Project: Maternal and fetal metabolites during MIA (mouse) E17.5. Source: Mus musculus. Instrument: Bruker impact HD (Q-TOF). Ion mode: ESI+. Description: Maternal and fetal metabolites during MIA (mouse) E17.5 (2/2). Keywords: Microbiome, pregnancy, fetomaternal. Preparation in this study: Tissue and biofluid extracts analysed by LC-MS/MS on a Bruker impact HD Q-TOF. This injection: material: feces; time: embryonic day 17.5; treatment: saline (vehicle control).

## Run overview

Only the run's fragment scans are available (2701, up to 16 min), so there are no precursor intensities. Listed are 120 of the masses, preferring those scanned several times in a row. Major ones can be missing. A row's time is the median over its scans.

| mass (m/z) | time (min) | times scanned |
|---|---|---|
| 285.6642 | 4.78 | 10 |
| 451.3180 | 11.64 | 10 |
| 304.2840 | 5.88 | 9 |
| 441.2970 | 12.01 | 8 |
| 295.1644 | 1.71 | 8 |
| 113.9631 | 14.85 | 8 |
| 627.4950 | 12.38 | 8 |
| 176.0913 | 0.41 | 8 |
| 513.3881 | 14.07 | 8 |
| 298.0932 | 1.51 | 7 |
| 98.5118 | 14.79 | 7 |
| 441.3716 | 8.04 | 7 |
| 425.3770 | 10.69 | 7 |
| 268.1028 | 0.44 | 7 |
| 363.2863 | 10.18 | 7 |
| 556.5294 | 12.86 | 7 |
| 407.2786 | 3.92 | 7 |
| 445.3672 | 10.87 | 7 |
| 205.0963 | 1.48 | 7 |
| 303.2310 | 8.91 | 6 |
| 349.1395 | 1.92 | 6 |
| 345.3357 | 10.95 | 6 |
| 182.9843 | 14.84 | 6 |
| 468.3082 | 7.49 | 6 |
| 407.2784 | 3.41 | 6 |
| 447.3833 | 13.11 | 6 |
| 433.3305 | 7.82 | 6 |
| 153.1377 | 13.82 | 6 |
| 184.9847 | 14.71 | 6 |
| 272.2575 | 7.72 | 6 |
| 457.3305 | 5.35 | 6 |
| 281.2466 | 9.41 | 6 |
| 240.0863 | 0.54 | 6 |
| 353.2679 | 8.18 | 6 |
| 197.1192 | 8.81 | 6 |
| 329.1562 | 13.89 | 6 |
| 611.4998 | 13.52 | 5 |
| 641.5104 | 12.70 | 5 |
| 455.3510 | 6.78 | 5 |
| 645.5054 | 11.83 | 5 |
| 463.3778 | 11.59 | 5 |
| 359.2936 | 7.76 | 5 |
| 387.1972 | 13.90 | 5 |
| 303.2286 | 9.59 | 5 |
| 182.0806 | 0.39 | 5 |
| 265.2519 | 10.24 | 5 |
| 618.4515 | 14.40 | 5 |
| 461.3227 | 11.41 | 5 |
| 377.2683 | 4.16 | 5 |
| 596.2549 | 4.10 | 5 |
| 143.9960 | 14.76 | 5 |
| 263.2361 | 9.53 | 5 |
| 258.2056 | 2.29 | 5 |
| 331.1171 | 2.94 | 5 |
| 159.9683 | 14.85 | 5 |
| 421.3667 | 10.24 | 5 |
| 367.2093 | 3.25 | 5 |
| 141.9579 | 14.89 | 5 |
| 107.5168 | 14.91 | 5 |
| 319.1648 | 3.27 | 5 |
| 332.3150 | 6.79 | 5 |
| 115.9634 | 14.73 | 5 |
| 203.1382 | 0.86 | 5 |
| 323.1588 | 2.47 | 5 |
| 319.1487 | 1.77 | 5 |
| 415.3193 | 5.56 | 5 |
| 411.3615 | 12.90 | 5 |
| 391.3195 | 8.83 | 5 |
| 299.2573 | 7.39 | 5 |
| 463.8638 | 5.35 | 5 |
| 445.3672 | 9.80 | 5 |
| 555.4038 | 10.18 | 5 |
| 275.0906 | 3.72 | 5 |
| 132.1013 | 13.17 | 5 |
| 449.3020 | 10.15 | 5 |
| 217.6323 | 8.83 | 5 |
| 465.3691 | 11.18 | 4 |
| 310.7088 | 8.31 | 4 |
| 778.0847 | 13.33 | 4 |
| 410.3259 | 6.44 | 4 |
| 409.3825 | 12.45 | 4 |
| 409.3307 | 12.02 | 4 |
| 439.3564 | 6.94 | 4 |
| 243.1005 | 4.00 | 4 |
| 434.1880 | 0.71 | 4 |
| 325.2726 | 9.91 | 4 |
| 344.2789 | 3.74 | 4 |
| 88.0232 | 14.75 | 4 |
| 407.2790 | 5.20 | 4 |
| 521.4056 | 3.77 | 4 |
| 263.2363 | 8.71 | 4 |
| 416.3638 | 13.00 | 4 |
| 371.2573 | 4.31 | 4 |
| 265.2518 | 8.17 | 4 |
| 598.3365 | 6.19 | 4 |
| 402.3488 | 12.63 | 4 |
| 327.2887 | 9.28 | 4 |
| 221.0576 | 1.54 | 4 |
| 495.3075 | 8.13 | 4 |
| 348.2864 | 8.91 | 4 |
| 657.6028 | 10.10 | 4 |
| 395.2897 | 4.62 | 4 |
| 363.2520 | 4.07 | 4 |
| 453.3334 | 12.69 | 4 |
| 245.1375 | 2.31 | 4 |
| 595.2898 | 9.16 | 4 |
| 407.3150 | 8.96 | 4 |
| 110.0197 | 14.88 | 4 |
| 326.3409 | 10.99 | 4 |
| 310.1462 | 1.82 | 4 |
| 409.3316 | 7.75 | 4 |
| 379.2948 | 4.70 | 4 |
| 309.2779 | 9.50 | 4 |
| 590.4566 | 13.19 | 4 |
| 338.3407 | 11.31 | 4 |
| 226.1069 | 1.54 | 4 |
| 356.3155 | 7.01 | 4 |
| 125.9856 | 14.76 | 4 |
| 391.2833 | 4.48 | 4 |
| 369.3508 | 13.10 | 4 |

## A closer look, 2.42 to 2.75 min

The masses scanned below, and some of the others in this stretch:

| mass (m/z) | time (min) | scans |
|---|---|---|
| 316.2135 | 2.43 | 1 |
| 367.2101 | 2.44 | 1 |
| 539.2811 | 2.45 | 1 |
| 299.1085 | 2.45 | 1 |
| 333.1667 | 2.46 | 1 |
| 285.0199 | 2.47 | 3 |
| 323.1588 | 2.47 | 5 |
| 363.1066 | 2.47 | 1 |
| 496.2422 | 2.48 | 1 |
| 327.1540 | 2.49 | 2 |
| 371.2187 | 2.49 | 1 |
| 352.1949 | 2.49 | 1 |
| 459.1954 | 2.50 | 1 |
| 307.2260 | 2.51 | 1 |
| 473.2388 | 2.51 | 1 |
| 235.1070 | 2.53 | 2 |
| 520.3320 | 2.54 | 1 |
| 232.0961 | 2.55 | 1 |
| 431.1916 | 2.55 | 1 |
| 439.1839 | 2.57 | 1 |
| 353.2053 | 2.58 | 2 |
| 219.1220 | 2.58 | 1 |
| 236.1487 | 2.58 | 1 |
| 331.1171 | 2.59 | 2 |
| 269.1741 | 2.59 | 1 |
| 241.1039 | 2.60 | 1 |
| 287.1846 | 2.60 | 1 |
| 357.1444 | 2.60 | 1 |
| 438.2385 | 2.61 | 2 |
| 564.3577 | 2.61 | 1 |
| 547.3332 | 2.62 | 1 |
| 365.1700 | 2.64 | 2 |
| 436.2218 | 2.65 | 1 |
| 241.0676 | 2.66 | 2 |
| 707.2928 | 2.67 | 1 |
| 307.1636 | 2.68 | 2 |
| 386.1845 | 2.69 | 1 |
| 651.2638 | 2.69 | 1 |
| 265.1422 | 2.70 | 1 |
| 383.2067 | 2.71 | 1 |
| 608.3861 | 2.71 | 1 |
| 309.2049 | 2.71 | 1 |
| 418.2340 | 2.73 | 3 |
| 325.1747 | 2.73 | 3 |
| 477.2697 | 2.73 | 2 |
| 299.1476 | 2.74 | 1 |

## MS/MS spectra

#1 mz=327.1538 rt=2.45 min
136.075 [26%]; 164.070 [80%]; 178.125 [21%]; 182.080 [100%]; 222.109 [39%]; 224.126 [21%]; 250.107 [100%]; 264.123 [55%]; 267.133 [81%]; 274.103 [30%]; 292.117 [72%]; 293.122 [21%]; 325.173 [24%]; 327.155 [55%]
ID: Ion formula C15H23N2O6+; adduct and structure open. Estimated probability 0.99.

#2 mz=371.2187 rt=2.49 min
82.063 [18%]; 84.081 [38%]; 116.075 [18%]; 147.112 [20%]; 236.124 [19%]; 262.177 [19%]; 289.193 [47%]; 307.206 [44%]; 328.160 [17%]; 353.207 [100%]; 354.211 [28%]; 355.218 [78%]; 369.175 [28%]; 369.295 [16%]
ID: Losses from the precursor: H2O to 353.207. By mass alone: 84.081 C5H10N+. Commonly read as 84.081 (lysine or pipecolate immonium), though other structures fit.

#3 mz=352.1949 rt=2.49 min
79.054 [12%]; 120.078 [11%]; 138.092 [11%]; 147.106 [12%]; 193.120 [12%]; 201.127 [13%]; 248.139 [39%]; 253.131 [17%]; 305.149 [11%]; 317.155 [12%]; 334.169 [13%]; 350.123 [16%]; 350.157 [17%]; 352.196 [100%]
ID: By mass alone: 138.092 C8H12NO+, 79.054 C6H7+.

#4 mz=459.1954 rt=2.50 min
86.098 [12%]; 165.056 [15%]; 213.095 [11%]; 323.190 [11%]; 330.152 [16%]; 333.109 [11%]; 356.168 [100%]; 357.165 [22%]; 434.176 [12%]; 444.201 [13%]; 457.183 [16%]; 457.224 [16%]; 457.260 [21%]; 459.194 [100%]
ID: Losses from the precursor: C5H7NO3 to 330.152.

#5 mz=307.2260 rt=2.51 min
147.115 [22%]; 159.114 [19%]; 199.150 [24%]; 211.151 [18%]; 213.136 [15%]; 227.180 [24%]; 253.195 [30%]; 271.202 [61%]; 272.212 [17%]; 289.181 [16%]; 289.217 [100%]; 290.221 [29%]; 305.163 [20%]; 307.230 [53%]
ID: Losses from the precursor: 3 H2O to 253.195.

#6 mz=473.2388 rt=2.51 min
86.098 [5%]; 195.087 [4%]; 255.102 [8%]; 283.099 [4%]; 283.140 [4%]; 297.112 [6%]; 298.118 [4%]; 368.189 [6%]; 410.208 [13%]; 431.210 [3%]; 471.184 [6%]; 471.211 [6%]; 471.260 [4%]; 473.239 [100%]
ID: No confident match or formula.

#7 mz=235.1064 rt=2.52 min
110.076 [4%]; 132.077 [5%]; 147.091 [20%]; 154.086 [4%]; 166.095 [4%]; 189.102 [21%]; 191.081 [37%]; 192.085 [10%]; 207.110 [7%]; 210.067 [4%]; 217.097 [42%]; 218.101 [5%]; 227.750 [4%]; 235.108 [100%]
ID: Losses from the precursor: CO to 207.110. Tentatively 4-(2-hydroxyethyl)-6,7-dimethyl-1H-quinoxaline-2,3-dione, Cc1cc2[nH]c(=O)c(=O)n(CCO)c2cc1C (C12H14N2O3, [M+H]+). Estimated probability 0.52.
Possible structures for C12H14N2O3 [M+H]+ (probability):
  0.52 4-(2-hydroxyethyl)-6,7-dimethyl-1H-quinoxaline-2,3-dione, Cc1cc2[nH]c(=O)c(=O)n(CCO)c2cc1C
  0.48 not listed

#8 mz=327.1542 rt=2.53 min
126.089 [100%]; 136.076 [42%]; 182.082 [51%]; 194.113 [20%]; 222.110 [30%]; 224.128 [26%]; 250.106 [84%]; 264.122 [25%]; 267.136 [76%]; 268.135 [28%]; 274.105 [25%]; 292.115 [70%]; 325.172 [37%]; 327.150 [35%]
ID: Losses from the precursor: H2O + NH3 to 292.115. Best ion formula, uncertain: C15H23N2O6+.

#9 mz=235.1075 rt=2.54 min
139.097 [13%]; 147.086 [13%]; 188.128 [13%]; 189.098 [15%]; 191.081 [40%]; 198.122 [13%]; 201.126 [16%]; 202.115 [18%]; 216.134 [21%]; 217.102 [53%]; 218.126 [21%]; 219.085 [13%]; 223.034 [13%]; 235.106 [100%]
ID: Ion C12H15N2O3+, likely [M+H]+ of C12H14N2O3; structure open. Much of the strong signal is not assigned to this ion.

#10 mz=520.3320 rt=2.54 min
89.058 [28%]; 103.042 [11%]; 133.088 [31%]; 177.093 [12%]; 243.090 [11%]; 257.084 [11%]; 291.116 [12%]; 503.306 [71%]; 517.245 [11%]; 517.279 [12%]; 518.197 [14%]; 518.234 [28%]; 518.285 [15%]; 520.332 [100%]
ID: Losses from the precursor: NH3 to 503.306. Best ion formula, uncertain: C22H50NO12+. A better scan would help confirm this.

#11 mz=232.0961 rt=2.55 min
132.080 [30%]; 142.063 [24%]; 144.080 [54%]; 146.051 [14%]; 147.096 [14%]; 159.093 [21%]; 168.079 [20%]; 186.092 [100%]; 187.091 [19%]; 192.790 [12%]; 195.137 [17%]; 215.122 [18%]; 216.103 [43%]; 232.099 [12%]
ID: Losses from the precursor: CH2O2 + H2O to 168.079. Assigned ions: 168.079 C12H10N+, 144.080 C10H10N+, 132.080 C9H10N+. Ion C13H14NO3+, likely [M+H]+ of C13H13NO3; structure open.

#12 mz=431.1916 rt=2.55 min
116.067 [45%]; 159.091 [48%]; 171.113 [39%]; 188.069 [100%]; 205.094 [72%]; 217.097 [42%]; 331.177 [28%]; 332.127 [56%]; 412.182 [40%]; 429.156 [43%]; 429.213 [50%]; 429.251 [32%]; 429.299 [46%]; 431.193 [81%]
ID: Assigned ions: 217.097 C12H13N2O2+, 188.069 C11H10NO2+, 159.091 C10H11N2+. Best ion formula, uncertain: C21H27N4O6+. Estimated probability 0.58.

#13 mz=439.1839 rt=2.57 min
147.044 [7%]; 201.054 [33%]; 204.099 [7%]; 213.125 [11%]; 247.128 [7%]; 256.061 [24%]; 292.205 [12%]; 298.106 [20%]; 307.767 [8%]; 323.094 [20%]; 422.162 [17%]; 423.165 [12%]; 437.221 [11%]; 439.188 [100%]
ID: Ranked ion formulas (unconfirmed): C24H27N2O6+ 0.12.

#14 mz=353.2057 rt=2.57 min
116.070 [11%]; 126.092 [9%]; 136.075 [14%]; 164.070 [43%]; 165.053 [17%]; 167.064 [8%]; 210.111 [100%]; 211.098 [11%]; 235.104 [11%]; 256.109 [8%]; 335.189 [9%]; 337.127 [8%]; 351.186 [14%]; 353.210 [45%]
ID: By mass alone: 116.070 C5H10NO2+. Ranked ion formulas (unconfirmed): C18H29N2O5+ 0.14.

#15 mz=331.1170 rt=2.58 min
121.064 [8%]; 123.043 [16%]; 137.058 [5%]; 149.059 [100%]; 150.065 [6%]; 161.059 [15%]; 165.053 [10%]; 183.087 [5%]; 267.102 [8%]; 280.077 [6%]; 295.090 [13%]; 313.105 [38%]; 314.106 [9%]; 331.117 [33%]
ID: Fragments: 313.105 C18H17O5+, 149.059 C9H9O2+, 123.043 C7H7O2+. Ion C18H19O6+, likely [M+H]+ of C18H18O6; structure open. Estimated probability 0.94.
Possible structures for C18H18O6 [M+H]+ (probability):
  0.13 3,4-bis[(3,4-dihydroxyphenyl)methyl]oxolan-2-one, O=C1OCC(Cc2ccc(O)c(O)c2)C1Cc1ccc(O)c(O)c1
  0.06 O=C1OCC(Cc2cc(O)cc(O)c2)C1Cc1cc(O)cc(O)c1 (in silico)
  0.81 not listed

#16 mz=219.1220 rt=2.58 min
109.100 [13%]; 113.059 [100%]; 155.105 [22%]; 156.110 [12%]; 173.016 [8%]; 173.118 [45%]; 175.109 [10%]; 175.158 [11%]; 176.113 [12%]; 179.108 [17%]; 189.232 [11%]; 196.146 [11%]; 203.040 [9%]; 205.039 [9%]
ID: Losses from the precursor: CH2O2 + H2O to 155.105. Ion C10H19O5+, likely [M+H]+ of C10H18O5; structure open.

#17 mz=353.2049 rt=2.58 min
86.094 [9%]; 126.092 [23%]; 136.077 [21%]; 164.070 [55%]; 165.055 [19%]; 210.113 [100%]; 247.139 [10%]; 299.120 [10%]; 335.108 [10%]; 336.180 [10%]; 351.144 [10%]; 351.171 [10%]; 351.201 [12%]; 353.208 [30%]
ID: Best ion formula, uncertain: C16H30N2NaO5+. Another ion of the same compound would help confirm this.

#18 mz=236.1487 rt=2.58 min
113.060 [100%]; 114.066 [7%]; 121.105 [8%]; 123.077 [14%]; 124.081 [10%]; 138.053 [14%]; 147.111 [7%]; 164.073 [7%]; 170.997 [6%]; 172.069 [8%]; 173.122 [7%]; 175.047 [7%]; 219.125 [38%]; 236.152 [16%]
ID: Elutes with scan 16, and the two masses fit one molecule, C10H18O5, as [M+H]+ there and [M+NH4]+ here. That would make the ion C10H22NO5+.

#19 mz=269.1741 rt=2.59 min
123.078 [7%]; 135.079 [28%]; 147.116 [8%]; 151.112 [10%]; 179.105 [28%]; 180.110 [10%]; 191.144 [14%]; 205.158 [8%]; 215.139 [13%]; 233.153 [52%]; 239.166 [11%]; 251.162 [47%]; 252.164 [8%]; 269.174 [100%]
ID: Losses from the precursor: H2O to 251.162, 2 H2O to 233.153, CH2O2 + H2O to 205.158. Ion C15H25O4+, likely [M+H]+ of C15H24O4; structure open. Estimated probability 0.84.

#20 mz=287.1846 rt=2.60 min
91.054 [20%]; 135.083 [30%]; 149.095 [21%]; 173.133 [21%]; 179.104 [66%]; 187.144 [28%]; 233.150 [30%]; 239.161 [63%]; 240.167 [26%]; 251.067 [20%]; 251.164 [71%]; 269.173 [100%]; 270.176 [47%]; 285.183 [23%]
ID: Losses from the precursor: H2O to 269.173, 2 H2O to 251.164. Best ion formula, uncertain: C15H27O5+. Much of the strong signal is not assigned to this ion.

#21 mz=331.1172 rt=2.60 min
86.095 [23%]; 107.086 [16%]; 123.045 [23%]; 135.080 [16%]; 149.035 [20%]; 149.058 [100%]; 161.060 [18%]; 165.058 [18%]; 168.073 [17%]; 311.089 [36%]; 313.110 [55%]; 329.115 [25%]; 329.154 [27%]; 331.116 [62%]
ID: By mass alone: 107.086 C8H11+.

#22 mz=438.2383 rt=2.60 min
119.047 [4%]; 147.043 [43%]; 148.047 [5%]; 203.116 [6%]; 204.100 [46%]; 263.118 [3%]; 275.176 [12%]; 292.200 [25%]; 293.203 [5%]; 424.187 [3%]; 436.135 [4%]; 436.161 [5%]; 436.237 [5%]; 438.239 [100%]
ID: Neutral losses: C9H6O2 (a coumaroyl unit) to 292.200. Characteristic ions: 147.043 coumaroyl acylium. Tentative: Dicoumaroyl Spermidine (C25H31N3O4, [M+H]+), O=C(C=Cc1ccc(O)cc1)NCCCCNCCCNC(=O)C=Cc1ccc(O)cc1, or a close isomer.

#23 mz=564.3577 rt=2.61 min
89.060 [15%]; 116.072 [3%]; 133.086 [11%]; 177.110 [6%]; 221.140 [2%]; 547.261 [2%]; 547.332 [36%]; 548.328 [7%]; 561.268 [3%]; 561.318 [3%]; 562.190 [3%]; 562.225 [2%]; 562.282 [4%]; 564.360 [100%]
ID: Losses from the precursor: NH3 to 547.332. Fragment formulas: 548.328 C23H50NO13+, 547.332 C24H51O13+, 133.086 C6H13O3+, 89.060 C4H9O2+. Likely dodecaethylene glycol, OCCOCCOCCOCCOCCOCCOCCOCCOCCOCCOCCOCCO (C24H50O13, [M+NH4]+). Estimated probability 0.86.
Possible structures for C24H50O13 [M+NH4]+ (probability):
  0.86 dodecaethylene glycol, OCCOCCOCCOCCOCCOCCOCCOCCOCCOCCOCCOCCO
  0.14 not listed

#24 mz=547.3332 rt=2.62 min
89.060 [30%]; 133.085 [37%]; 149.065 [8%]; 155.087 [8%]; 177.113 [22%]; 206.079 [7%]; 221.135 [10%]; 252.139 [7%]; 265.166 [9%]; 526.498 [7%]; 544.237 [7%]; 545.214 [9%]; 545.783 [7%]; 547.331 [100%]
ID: Elutes with scan 23, and the two masses fit one molecule, C24H50O13, as [M+NH4]+ there and [M+H]+ here. The ion is then C24H51O13+.

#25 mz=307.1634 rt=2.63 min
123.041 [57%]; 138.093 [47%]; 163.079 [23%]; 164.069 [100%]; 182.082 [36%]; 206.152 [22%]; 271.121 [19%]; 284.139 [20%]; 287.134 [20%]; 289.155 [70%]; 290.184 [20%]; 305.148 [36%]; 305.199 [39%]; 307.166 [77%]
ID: Best ion formula, uncertain: C16H23N2O4+. A better scan would help confirm this.

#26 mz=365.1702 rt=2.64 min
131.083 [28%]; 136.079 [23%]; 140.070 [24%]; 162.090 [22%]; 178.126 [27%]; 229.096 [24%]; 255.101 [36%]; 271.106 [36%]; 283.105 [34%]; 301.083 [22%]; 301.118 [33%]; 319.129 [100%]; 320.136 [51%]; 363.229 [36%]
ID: Losses from the precursor: C2H6O to 319.129, C8H13NO5 to 162.090.

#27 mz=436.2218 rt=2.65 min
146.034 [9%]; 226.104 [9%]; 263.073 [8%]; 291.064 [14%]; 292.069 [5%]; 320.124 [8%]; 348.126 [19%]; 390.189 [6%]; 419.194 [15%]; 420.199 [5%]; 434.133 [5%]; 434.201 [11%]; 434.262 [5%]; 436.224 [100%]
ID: Losses from the precursor: NH3 to 419.194. Fragment formulas: 419.194 C25H27N2O4+, 291.064 C18H11O4+, 146.034 C7H4N3O+. Best ion formula, uncertain: C25H30N3O4+.

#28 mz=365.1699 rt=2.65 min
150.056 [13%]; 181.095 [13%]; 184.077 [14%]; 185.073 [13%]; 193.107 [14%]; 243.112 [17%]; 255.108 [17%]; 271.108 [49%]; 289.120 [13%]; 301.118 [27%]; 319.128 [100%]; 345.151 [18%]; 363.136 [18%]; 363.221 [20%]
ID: Losses from the precursor: C2H6O to 319.128. Assigned product ions: 319.128 C16H19N2O5+, 271.108 C15H15N2O3+. Best ion formula, uncertain: C18H25N2O6+. Estimated probability 0.60.

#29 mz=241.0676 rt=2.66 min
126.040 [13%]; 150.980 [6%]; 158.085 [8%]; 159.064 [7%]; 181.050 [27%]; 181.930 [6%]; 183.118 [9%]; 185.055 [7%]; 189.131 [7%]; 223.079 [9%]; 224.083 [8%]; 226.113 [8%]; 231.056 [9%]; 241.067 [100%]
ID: Best ion formula, uncertain: C9H14NaO6+.

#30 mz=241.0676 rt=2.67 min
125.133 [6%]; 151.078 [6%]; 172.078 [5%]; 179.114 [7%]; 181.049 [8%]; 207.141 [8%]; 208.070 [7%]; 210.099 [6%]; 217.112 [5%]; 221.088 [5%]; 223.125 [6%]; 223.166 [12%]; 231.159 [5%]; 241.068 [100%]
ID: Best ion formula, uncertain: C9H14NaO6+. A better scan would help confirm this.

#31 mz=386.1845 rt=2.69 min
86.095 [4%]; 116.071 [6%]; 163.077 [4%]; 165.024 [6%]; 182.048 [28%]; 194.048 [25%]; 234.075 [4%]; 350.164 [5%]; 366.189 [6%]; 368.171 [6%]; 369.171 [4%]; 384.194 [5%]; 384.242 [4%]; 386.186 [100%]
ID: Losses from the precursor: H2O to 368.171, 2 H2O to 350.164. By mass alone: 116.071 C5H10NO2+, 86.095 C5H12N+. Commonly read as 86.095 (leucine or isoleucine immonium), though other structures fit.

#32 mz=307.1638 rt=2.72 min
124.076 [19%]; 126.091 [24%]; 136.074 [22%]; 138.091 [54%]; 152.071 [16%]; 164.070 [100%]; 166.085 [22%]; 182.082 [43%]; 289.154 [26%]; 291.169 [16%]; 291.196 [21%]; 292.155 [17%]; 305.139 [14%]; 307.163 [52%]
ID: Losses from the precursor: H2O to 289.154. Ion C16H23N2O4+, likely [M+H]+ of C16H22N2O4; structure open. Estimated probability 0.82.

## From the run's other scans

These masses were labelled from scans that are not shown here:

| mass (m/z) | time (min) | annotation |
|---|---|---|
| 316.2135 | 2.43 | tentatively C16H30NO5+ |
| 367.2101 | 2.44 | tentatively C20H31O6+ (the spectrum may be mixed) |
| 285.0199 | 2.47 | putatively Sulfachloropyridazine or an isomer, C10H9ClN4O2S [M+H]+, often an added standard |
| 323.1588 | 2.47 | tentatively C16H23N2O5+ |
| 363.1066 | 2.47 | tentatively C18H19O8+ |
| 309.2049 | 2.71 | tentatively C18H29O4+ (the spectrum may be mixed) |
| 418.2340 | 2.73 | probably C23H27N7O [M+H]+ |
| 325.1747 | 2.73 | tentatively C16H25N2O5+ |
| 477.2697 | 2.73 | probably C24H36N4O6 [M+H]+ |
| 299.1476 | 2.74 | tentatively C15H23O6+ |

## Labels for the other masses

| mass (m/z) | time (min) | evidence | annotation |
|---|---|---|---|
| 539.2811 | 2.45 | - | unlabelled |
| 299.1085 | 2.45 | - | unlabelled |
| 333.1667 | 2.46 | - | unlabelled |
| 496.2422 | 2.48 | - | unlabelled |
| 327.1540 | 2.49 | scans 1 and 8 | C15H23N2O6+ |
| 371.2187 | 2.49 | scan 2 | unlabelled |
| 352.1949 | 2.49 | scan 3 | unlabelled |
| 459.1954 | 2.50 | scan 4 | unlabelled |
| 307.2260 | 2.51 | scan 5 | unlabelled |
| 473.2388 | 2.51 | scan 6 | unlabelled |
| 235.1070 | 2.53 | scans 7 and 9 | tentatively 4-(2-hydroxyethyl)-6,7-dimethyl-1H-quinoxaline-2,3-dione, C12H14N2O3 [M+H]+ |
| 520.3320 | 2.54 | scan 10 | tentatively C22H50NO12+ |
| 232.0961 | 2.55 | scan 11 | probably C13H13NO3 [M+H]+ |
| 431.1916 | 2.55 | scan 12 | tentatively C21H27N4O6+ |
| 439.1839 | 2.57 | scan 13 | unlabelled |
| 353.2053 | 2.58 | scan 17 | tentatively C16H30N2NaO5+ |
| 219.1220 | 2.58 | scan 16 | probably C10H18O5 [M+H]+ |
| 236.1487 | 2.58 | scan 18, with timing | probably [M+NH4]+ of the molecule that gives 219.1220 (C10H18O5) |
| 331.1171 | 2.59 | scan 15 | probably C18H18O6 [M+H]+ |
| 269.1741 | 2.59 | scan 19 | probably C15H24O4 [M+H]+ |
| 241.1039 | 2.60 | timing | probably [M+Na]+ of the molecule that gives 219.1220 (C10H18O5) |
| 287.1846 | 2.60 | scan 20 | tentatively C15H27O5+ (the spectrum may be mixed) |
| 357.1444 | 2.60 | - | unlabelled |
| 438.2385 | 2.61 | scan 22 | tentatively Dicoumaroyl Spermidine or an isomer, C25H31N3O4 [M+H]+ |
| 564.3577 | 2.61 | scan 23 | likely dodecaethylene glycol, C24H50O13 [M+NH4]+, usually a lab contaminant |
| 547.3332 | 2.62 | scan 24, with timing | probably [M+H]+ of the molecule that gives 564.3577 (likely dodecaethylene glycol), usually a lab contaminant |
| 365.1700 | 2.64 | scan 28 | tentatively C18H25N2O6+ |
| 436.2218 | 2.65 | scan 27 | tentatively C25H30N3O4+ |
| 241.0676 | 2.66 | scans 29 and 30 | tentatively C9H14NaO6+ |
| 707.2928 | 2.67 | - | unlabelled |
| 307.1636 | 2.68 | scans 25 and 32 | probably C16H22N2O4 [M+H]+ |
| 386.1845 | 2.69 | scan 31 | unlabelled |
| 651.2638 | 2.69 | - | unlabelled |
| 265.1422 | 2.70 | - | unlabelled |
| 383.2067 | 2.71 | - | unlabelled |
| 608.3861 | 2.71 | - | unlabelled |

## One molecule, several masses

- At 2.58 min, 3 masses probably come from one molecule, C10H18O5: 219.1220 [M+H]+, 241.1039 [M+Na]+ and 236.1487 [M+NH4]+.
- At 2.61 min, 2 masses probably come from one molecule, likely dodecaethylene glycol (C24H50O13), usually a lab contaminant: 564.3577 [M+NH4]+ and 547.3332 [M+H]+.